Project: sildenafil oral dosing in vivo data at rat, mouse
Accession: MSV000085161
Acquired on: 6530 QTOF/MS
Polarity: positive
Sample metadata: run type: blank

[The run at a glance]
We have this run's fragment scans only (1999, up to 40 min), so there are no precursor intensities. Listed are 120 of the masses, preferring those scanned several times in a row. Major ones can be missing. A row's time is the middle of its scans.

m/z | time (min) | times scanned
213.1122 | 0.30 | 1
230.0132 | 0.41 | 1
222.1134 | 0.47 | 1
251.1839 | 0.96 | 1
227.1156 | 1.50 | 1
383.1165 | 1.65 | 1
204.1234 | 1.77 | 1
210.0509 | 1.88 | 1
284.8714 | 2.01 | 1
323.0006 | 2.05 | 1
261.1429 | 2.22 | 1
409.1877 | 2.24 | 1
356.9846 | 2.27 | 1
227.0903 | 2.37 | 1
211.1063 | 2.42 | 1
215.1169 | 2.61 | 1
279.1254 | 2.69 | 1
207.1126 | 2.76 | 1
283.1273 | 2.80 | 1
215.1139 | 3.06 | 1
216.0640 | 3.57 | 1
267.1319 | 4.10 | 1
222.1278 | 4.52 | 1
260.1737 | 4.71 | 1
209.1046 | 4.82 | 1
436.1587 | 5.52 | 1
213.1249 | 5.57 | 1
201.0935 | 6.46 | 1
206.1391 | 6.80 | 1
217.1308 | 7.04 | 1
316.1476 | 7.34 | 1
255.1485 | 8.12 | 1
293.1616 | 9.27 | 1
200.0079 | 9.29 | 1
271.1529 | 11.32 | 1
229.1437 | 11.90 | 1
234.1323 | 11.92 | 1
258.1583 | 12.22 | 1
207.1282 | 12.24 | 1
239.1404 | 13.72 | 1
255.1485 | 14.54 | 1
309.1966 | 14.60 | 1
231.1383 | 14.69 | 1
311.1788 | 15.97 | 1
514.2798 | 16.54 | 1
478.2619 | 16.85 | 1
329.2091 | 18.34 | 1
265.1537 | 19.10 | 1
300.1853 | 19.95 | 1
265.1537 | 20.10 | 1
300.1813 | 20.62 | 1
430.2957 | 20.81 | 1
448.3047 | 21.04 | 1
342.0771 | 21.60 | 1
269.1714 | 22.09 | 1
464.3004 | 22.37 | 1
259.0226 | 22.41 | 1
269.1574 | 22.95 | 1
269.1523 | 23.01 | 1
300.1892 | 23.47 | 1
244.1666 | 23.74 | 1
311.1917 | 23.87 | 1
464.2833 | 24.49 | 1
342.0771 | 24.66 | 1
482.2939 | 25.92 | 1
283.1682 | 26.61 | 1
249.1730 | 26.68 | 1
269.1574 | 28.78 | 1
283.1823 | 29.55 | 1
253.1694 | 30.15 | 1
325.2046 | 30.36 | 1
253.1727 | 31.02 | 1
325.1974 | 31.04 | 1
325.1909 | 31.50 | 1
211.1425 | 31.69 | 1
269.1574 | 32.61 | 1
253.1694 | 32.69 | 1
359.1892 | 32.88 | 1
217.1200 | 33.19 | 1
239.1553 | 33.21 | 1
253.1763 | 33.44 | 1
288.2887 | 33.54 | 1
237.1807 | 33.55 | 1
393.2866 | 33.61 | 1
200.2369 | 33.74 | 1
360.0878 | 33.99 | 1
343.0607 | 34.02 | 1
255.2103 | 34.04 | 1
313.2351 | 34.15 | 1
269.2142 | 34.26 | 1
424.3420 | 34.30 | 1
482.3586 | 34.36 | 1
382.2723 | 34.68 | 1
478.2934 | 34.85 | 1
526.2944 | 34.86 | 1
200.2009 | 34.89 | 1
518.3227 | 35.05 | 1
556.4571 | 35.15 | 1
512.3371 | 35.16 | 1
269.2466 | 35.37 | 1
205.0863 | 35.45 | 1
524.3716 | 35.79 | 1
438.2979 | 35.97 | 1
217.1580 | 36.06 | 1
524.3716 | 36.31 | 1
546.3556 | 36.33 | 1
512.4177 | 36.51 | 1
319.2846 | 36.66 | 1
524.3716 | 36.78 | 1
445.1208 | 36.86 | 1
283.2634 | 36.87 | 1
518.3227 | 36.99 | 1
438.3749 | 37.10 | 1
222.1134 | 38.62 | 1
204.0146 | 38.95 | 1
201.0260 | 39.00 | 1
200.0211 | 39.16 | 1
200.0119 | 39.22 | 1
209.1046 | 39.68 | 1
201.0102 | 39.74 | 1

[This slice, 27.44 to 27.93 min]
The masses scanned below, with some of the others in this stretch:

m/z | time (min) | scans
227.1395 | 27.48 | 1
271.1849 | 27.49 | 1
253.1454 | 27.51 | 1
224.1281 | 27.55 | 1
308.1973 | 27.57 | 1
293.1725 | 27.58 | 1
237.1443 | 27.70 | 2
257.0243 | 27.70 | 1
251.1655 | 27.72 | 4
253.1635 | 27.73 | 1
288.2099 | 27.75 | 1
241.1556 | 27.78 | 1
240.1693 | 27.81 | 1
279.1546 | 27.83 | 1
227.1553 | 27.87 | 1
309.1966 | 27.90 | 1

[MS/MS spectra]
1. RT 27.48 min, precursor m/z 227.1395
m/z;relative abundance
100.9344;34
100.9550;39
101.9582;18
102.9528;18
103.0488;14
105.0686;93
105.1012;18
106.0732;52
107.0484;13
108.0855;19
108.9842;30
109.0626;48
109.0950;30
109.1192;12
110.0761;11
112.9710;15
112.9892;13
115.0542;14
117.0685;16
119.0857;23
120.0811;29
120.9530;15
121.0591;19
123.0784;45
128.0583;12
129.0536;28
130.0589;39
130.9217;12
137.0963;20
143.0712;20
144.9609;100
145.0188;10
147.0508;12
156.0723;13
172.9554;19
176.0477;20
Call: Ion formula probably C11H19N2O3+. Another ion of the same compound would help confirm this. Some main peaks are unassigned, so the spectrum may be mixed.

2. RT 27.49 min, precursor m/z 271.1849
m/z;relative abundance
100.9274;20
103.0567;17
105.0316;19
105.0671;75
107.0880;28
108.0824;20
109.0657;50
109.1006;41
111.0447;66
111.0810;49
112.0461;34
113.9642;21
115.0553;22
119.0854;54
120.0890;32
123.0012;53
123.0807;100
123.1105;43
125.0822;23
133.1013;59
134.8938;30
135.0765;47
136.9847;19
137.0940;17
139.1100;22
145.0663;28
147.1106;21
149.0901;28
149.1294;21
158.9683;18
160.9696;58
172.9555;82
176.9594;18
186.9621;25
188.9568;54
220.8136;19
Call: By mass alone: 111.0810 C7H11O+, 109.1006 C8H13+.

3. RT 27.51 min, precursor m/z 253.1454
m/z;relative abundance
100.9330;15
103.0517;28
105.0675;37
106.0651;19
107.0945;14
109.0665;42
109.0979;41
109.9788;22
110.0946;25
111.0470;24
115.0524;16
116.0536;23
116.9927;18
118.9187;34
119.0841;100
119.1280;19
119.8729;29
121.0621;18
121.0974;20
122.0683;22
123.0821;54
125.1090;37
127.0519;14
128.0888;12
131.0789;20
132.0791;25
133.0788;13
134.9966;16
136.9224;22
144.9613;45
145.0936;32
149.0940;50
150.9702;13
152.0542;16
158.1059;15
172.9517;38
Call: By mass alone: 106.0651 C7H8N+.

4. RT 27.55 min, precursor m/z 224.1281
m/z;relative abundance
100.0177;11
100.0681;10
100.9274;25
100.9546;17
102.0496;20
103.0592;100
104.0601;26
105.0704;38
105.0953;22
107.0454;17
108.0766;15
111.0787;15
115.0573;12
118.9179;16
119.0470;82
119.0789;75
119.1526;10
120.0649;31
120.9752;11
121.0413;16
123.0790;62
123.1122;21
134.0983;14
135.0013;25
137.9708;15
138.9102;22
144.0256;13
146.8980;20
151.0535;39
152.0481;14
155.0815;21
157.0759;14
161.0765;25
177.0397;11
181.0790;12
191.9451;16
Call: Ion formula probably C12H18NO3+. Some main peaks are unassigned, so the spectrum may be mixed.

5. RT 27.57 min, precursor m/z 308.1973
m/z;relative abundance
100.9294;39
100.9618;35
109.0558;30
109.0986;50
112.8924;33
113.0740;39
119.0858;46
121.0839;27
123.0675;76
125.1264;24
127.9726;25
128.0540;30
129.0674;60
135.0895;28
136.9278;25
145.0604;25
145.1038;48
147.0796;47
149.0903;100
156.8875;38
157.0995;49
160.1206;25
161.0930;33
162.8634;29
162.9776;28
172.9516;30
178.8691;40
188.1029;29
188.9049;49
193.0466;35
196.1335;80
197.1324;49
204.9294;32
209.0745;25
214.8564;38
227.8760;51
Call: By mass alone: 145.0604 C5H9N2O3+, 119.0858 C9H11+.

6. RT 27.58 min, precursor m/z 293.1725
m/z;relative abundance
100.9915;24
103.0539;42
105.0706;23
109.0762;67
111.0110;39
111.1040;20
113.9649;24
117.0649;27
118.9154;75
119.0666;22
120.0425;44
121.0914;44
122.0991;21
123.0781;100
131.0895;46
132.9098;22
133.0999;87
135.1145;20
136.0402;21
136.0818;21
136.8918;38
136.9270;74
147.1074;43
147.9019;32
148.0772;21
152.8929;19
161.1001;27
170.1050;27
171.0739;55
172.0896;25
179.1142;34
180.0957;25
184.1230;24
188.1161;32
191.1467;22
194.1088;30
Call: By mass alone: 109.0762 C6H9N2+, 103.0539 C8H7+.

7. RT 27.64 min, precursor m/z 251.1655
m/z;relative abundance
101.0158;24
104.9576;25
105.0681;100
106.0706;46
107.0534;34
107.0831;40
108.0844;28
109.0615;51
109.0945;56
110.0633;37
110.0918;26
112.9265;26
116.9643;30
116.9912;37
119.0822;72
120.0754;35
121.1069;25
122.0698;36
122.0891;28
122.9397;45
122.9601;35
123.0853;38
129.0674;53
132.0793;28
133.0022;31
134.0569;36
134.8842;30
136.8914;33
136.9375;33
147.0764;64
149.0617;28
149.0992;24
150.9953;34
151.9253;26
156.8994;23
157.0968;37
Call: Unassigned.

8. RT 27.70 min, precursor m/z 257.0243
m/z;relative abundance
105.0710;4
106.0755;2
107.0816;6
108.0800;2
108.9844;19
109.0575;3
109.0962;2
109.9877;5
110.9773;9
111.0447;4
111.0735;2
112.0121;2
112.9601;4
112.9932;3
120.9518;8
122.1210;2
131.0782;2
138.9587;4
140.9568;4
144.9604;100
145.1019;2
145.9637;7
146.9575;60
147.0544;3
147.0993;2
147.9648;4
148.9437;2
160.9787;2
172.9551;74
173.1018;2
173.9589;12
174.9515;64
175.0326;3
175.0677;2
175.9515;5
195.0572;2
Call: Likely inorganic or metal-containing ion.

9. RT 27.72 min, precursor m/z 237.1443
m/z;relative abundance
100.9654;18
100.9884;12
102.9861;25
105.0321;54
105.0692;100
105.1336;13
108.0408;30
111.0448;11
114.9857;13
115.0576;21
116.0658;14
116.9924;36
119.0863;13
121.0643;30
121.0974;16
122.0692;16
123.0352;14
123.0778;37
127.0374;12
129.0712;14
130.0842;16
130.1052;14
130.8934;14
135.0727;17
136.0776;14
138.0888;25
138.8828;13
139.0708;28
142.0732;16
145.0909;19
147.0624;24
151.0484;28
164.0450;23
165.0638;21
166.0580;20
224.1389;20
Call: By mass alone: 121.0974 C4H13N2O2+.

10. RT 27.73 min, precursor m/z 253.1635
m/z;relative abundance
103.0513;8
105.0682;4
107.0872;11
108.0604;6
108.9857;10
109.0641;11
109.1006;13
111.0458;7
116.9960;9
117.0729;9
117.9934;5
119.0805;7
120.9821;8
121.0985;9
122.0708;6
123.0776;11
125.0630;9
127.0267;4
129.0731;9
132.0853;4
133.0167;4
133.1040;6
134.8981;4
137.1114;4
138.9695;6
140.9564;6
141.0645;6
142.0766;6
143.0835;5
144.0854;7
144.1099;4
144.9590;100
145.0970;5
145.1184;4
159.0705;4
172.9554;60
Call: By mass alone: 145.0970 C6H13N2O2+, 122.0708 C6H8N3+.

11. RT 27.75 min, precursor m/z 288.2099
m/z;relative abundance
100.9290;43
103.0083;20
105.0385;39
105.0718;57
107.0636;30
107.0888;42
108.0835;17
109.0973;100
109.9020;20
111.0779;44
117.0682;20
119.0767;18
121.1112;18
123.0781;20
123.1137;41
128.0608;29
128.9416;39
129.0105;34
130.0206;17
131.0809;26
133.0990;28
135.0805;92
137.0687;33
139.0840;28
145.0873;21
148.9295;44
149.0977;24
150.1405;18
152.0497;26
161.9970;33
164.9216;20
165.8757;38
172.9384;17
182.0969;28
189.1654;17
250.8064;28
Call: No confident match or formula.

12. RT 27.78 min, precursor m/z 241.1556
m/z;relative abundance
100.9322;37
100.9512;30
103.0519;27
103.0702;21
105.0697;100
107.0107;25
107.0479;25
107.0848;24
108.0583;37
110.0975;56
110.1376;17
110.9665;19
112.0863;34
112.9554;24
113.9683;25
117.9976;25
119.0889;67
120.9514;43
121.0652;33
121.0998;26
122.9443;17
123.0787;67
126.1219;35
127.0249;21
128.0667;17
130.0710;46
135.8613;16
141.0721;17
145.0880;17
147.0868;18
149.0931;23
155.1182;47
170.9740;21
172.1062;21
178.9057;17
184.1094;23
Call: Ion formula probably C12H21N2O3+. A better scan would help confirm this. Some main peaks are unassigned, so the spectrum may be mixed.

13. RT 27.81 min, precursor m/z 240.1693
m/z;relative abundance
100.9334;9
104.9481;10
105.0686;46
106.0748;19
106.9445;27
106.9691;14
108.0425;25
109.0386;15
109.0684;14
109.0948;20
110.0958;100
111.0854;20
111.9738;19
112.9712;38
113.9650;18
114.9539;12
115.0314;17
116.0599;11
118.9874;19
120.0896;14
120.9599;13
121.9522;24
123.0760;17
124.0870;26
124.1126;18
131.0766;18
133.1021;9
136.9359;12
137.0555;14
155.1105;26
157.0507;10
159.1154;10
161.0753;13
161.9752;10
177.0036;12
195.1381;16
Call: By mass alone: 124.1126 C8H14N+, 124.0870 C6H10N3+.

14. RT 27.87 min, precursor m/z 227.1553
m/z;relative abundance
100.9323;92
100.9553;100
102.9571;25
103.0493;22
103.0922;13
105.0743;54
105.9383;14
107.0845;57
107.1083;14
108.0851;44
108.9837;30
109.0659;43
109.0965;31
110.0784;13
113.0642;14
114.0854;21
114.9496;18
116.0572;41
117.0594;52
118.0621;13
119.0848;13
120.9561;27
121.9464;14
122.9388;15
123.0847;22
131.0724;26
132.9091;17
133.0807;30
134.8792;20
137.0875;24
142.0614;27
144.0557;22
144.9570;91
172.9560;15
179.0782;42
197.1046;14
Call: Not annotated.

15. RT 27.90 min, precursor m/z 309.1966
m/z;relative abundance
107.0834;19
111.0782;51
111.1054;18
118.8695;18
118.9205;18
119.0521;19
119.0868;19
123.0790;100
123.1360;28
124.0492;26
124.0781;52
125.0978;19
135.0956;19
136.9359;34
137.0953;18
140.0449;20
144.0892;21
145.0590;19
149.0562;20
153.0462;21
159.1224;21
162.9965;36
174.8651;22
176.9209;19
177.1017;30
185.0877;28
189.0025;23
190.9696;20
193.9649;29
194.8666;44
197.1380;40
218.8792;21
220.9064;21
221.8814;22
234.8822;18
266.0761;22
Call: No annotation.

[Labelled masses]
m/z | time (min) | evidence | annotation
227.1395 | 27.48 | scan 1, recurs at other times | tentatively C11H19N2O3+ (the spectrum may be mixed) (perhaps background, or a peak's tail)
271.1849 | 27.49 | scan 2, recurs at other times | not assigned (perhaps background, or a peak's tail)
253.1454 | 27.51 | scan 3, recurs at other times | not assigned (perhaps background, or a peak's tail)
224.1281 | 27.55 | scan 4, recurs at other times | tentatively C12H18NO3+ (the spectrum may be mixed) (perhaps background, or a peak's tail)
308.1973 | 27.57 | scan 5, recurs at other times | not assigned (perhaps background, or a peak's tail)
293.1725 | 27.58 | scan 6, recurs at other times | not assigned (perhaps background, or a peak's tail)
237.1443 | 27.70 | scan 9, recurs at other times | not assigned (perhaps background, or a peak's tail)
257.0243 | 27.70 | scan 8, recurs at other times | probably an inorganic or metal-containing ion (perhaps background, or a peak's tail)
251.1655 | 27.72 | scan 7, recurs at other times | not assigned (perhaps background, or a peak's tail)
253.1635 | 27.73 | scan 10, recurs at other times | not assigned (perhaps background, or a peak's tail)
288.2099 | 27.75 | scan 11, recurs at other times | not assigned (perhaps background, or a peak's tail)
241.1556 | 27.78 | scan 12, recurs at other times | tentatively C12H21N2O3+ (the spectrum may be mixed) (perhaps background, or a peak's tail)
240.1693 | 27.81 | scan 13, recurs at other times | not assigned (perhaps background, or a peak's tail)
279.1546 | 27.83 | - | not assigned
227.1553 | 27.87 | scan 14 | not assigned
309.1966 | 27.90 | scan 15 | not assigned